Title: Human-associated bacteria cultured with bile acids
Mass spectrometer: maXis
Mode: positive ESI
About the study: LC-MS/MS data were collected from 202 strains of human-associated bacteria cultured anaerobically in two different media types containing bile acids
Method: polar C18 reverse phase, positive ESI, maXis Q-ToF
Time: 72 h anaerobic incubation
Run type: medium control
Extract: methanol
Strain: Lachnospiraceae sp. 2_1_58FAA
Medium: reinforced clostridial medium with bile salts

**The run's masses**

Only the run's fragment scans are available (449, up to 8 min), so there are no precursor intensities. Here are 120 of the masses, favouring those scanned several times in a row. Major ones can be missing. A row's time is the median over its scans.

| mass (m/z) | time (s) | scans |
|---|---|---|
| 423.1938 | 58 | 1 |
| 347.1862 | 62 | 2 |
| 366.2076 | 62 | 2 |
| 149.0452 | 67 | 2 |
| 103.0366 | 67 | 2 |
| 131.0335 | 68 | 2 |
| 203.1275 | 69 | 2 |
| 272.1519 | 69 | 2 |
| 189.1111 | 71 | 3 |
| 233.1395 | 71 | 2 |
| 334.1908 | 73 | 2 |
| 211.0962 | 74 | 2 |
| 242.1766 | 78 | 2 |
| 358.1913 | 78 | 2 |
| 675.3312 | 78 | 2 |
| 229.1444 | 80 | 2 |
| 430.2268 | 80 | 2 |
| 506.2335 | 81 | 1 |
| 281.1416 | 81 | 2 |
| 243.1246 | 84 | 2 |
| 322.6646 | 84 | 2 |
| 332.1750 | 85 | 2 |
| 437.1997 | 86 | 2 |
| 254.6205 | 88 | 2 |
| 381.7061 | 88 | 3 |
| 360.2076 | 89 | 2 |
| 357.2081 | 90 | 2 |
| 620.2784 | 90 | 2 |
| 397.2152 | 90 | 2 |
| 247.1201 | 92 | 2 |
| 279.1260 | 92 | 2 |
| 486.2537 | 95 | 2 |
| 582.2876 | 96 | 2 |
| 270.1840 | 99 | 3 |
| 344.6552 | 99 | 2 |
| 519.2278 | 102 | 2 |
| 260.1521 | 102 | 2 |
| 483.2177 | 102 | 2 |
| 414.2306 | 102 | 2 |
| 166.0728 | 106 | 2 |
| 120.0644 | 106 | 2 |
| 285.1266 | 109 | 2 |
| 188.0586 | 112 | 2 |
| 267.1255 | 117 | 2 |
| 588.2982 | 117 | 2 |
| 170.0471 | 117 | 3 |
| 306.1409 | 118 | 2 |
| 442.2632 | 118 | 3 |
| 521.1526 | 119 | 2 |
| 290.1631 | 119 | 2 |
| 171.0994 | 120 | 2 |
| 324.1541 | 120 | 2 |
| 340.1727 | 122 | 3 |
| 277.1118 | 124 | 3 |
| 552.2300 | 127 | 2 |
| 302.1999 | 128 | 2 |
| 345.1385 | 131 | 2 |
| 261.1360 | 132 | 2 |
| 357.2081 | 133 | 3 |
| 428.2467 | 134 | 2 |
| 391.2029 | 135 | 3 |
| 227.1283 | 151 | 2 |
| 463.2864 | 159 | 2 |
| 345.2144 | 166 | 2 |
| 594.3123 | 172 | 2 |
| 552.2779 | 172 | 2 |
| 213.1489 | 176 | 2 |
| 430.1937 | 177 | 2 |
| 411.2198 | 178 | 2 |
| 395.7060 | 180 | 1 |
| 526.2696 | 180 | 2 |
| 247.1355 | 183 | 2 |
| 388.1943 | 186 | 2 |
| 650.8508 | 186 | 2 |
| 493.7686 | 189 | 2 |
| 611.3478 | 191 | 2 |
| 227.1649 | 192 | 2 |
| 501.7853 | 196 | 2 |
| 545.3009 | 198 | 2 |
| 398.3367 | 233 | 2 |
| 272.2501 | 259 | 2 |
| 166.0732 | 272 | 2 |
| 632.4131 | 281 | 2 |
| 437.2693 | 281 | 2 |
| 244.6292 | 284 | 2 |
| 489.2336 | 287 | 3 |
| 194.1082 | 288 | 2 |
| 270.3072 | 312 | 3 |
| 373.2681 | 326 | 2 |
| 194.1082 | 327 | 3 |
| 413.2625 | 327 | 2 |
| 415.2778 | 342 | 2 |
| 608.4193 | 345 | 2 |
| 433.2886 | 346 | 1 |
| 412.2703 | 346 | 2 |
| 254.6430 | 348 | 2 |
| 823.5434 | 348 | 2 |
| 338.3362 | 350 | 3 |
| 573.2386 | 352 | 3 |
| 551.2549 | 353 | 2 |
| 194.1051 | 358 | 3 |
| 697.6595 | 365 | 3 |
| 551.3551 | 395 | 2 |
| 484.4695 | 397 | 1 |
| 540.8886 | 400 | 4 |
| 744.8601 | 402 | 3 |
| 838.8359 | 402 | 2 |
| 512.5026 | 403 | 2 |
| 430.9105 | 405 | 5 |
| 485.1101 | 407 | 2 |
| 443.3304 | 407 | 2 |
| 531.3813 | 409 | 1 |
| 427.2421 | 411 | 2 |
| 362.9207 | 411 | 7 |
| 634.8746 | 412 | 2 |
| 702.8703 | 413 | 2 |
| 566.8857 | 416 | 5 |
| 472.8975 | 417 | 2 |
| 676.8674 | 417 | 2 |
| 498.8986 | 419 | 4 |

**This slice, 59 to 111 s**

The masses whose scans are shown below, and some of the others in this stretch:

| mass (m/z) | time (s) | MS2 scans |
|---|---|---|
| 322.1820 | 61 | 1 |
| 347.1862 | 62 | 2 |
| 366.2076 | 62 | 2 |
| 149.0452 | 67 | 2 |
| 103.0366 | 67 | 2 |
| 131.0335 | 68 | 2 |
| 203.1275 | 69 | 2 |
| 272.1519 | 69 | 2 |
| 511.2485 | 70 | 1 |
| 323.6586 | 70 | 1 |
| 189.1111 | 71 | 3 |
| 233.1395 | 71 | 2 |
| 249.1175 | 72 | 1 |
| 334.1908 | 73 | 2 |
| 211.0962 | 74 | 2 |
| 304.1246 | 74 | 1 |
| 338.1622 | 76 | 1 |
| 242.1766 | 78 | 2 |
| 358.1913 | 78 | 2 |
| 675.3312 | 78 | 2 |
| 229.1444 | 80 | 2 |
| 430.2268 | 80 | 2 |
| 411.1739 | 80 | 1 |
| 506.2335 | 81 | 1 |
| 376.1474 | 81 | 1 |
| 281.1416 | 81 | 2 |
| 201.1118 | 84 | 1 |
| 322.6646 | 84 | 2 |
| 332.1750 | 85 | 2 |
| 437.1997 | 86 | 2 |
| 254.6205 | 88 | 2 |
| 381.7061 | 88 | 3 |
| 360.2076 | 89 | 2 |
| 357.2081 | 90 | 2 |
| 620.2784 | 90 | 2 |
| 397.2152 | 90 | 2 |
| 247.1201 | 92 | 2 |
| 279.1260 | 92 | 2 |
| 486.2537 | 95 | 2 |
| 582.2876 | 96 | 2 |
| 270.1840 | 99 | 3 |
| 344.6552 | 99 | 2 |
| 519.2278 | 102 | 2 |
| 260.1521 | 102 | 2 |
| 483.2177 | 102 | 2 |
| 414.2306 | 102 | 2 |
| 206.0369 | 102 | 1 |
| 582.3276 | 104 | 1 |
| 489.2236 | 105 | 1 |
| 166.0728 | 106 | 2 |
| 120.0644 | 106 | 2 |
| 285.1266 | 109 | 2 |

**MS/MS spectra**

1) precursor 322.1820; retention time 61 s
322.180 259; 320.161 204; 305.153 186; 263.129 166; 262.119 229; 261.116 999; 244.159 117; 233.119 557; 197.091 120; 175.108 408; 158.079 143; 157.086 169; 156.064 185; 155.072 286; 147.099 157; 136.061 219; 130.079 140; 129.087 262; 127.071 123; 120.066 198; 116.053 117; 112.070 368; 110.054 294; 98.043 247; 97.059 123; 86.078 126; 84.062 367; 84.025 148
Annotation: By mass alone: 120.066 C4H10NO3+. No confident formula. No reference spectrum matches.

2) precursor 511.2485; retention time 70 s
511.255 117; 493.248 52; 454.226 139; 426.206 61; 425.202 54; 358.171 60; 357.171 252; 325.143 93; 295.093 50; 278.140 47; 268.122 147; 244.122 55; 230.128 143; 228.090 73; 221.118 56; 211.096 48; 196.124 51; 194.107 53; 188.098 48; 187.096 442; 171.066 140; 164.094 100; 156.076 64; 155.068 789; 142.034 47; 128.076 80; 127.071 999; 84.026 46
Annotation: Ion C22H35N6O8+, likely [M+H]+ of C22H34N6O8; structure open. This scan alone may not settle the call. Confidence 0.72.
Structure candidates for C22H34N6O8 [M+H]+, most likely first:
  CC(NC(=O)C1CCCN1C(=O)CNC(=O)C1CC(O)CN1C(=O)C1CCCN1C(=O)CN)C(=O)O 0.40
  none of these 0.60
Fragment ions:
  142.034 C2H8NO6+
  156.076 C6H10N3O2+
  164.094 C7H10N5+
  187.096 C9H15O4+
  211.096 C11H15O4+
  221.118 C13H17O3+
  230.128 C13H16N3O+
  295.093 C13H15N2O6+
  425.202 C19H29N4O7+ (C3H6N2O lost)
  511.255 C22H35N6O8+ precursor

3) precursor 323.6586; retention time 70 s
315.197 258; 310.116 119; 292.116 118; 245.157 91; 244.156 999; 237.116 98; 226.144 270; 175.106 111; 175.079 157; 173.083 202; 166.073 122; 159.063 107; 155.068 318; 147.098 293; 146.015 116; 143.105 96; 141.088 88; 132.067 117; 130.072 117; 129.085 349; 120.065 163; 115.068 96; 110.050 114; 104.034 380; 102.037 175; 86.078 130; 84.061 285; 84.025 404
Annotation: By mass alone: 120.065 C4H10NO3+, 104.034 C3H6NO3+. No confident formula. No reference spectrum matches.

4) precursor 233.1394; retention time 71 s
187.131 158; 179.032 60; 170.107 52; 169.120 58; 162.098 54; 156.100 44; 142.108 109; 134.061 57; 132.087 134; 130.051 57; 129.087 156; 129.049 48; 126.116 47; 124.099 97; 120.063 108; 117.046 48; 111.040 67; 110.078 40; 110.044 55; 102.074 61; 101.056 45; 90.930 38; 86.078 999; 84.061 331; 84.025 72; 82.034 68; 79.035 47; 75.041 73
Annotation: Best ion formula, uncertain: C12H17N4O+. This ion alone may not settle the call. Much of the strong signal is not assigned to this ion.

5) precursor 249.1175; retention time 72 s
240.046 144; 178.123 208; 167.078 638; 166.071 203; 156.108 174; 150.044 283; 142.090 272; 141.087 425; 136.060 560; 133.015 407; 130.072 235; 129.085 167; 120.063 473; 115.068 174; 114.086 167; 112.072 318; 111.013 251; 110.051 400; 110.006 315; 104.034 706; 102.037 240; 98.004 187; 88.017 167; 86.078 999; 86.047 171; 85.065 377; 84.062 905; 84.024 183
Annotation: By mass alone: 104.034 C3H6NO3+. No confident formula. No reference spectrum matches.

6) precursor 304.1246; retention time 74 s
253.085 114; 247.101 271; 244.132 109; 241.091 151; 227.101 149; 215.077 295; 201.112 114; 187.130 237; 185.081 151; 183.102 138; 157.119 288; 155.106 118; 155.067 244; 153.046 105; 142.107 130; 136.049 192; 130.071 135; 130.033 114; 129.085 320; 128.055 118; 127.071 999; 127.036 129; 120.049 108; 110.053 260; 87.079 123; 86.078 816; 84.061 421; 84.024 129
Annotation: No confident formula. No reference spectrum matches.

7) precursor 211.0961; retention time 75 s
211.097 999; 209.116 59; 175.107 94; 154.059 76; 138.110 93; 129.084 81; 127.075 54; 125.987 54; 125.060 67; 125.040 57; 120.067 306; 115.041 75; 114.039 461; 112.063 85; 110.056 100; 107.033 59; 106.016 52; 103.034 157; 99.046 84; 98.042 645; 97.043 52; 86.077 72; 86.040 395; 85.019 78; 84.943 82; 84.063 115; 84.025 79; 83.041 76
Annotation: By mass alone: 125.060 C7H9O2+, 107.033 C3H7O4+. No confident formula. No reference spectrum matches.

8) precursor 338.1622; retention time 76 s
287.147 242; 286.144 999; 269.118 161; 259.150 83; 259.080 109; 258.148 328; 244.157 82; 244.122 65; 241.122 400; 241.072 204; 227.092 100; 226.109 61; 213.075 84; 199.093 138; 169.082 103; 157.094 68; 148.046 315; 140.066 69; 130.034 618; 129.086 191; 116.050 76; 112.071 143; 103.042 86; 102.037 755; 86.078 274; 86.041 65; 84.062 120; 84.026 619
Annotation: By mass alone: 116.050 C8H6N+. No confident formula. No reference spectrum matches.

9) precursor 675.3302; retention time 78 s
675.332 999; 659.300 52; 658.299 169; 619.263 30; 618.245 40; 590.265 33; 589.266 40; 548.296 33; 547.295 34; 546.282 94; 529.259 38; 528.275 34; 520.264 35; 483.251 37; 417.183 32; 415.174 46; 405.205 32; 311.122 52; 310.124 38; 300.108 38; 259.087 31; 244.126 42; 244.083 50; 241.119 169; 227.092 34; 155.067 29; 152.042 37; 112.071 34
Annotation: Ion C27H47N8O12+, likely [M+H]+ of C27H46N8O12; structure open. This scan alone may not settle the call. Confidence 0.81.
Structure candidates for C27H46N8O12 [M+H]+, most likely first:
  CC(C)CC(NC(=O)C(CCC(=O)O)NC(=O)C(N)CCCN=C(N)N)C(=O)NC(CCC(=O)O)C(=O)NC(CCC(=O)O)C(=O)O 0.13
  CCC(C)C(NC(=O)C(CCC(=O)O)NC(=O)C(N)CCCNC(=N)N)C(=O)NC(CCC(=O)O)C(=O)NC(CCC(=O)O)C(=O)O (in silico) 0.04
  none of these 0.83
Fragment ions:
  244.083 C11H10N5O2+
  244.126 C5H18N5O6+
  483.251 C16H35N8O9+
  546.282 C26H38N6O7+•
  590.265 C24H40N5O12+ (C3H7N3 lost)
  675.332 C27H47N8O12+ precursor

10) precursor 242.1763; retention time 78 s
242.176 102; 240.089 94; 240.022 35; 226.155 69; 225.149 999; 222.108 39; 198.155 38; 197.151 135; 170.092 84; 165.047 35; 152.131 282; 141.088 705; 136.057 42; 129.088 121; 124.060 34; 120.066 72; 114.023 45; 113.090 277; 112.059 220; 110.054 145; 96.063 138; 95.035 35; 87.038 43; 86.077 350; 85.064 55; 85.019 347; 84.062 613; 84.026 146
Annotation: Best ion formula, uncertain: C13H24NO3+. Much of the strong signal is not assigned to this ion.

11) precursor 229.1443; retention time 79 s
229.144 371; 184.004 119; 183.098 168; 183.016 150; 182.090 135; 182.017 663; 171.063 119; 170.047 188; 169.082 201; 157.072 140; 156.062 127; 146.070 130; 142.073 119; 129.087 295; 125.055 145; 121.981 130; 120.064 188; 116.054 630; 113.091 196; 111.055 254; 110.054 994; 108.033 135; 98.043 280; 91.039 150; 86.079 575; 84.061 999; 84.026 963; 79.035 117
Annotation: By mass alone: 146.070 C8H8N3+, 91.039 C3H7O3+. No confident formula. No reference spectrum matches.

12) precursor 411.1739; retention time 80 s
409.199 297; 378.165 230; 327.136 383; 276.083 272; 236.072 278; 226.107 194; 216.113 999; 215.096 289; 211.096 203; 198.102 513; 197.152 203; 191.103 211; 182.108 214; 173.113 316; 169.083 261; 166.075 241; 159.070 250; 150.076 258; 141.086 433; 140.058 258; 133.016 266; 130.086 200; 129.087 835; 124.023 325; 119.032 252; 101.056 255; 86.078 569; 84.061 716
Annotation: No confident formula. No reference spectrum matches.

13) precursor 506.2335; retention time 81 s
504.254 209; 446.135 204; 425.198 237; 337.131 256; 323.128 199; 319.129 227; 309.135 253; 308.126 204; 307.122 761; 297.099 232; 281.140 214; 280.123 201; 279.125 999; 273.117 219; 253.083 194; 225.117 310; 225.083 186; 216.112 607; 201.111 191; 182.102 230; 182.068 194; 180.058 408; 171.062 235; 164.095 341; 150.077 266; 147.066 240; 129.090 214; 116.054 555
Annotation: Best ion formula, uncertain: C21H36N3O11+. This scan alone may not settle the call. Confidence 0.76.
Fragment ions:
  147.066 C6H11O4+
  150.077 C5H12NO4+
  164.095 C9H12N2O+•
  171.062 C3H11N2O6+
  182.068 C8H10N2O3+•
  182.102 C6H16NO5+
  201.111 C10H17O4+
  216.112 C12H14N3O+
  253.083 C11H13N2O5+
  279.125 C18H17NO2+•
  281.140 C15H21O5+

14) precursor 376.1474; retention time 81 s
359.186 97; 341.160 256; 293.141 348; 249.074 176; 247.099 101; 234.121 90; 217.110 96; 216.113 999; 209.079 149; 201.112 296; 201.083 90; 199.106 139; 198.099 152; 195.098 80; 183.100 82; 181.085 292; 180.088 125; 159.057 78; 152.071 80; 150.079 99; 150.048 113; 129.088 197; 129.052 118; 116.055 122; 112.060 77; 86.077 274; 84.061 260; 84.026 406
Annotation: By mass alone: 152.071 C8H10NO2+. No confident formula. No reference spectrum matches.

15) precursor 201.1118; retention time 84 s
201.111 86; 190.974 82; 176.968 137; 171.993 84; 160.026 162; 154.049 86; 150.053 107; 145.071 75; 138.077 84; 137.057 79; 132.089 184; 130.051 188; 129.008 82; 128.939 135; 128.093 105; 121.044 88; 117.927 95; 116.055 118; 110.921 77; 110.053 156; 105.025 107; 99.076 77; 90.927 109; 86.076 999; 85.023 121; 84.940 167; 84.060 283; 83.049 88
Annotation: By mass alone: 83.049 C5H7O+. No confident formula. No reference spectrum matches.

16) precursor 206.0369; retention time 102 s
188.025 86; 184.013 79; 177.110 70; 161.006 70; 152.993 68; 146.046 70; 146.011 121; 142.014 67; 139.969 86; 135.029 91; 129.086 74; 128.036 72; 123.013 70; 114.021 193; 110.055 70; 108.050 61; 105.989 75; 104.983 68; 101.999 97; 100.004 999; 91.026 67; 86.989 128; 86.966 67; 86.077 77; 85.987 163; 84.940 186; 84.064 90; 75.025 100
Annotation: No confident formula. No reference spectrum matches.

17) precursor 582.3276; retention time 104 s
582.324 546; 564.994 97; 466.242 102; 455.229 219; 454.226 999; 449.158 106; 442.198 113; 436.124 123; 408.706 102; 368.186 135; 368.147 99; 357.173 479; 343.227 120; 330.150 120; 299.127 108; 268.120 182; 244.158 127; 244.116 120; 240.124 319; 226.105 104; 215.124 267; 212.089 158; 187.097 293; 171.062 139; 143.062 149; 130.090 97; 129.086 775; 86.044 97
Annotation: Ion C26H44N7O8+, likely [M+H]+ of C26H43N7O8; structure open. This scan alone may not settle the call. Confidence 0.72.
Fragment ions:
  215.124 C7H15N6O2+
  226.105 C7H12N7O2+
  244.158 C15H20N2O+•
  299.127 C18H19O4+
  357.173 C10H25N6O8+
  442.198 C23H28N3O6+
  582.324 C26H44N7O8+ precursor

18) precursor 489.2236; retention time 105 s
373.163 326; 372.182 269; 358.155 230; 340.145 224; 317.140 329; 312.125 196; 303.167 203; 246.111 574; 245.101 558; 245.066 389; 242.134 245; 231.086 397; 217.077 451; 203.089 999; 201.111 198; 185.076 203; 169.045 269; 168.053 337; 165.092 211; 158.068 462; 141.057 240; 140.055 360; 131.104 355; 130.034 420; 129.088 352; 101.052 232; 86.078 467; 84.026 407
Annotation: No confident formula. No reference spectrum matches.

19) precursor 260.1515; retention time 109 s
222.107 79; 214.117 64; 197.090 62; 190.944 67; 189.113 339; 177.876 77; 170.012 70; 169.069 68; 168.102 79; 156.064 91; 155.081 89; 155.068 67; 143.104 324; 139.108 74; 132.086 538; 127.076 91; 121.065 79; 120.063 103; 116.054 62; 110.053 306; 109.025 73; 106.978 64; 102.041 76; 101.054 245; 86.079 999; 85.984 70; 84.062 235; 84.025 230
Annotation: By mass alone: 127.076 C7H11O2+. No confident formula. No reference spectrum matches.

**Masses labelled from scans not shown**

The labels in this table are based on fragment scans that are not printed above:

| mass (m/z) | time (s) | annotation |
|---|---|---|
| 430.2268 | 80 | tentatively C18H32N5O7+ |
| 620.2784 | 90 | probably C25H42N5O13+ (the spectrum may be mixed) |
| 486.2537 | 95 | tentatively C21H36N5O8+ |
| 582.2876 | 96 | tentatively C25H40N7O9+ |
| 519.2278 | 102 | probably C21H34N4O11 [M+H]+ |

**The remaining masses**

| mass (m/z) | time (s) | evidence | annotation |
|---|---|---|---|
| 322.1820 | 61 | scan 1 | unassigned |
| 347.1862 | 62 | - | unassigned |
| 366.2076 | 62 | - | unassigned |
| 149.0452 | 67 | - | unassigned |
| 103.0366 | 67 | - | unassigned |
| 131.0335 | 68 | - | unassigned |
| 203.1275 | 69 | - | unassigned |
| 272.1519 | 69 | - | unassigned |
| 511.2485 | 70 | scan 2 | probably C22H34N6O8 [M+H]+ |
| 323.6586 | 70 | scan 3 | unassigned |
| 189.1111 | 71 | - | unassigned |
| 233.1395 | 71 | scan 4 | tentatively C12H17N4O+ (the spectrum may be mixed) |
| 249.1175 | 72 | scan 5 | unassigned |
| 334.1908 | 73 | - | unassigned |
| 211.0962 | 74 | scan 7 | unassigned |
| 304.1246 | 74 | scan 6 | unassigned |
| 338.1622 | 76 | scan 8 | unassigned |
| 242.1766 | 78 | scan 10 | tentatively C13H24NO3+ (the spectrum may be mixed) |
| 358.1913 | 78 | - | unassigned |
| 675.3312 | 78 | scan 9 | probably C27H46N8O12 [M+H]+ |
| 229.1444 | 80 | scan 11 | unassigned |
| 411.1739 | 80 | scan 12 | unassigned |
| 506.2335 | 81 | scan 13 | tentatively C21H36N3O11+ |
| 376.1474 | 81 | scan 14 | unassigned |
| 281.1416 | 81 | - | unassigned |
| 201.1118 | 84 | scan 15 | unassigned |
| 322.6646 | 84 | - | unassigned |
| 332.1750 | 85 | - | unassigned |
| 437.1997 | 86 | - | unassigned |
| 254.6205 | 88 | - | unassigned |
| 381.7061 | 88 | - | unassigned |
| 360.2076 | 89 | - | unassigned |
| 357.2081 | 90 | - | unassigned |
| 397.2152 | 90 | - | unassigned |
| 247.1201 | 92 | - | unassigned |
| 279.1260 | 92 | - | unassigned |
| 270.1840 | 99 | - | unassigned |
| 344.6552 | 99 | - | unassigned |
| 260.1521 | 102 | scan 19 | unassigned |
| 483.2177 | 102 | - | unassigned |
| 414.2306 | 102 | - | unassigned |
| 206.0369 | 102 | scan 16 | unassigned |
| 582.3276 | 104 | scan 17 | probably C26H43N7O8 [M+H]+ |
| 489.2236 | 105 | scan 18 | unassigned |
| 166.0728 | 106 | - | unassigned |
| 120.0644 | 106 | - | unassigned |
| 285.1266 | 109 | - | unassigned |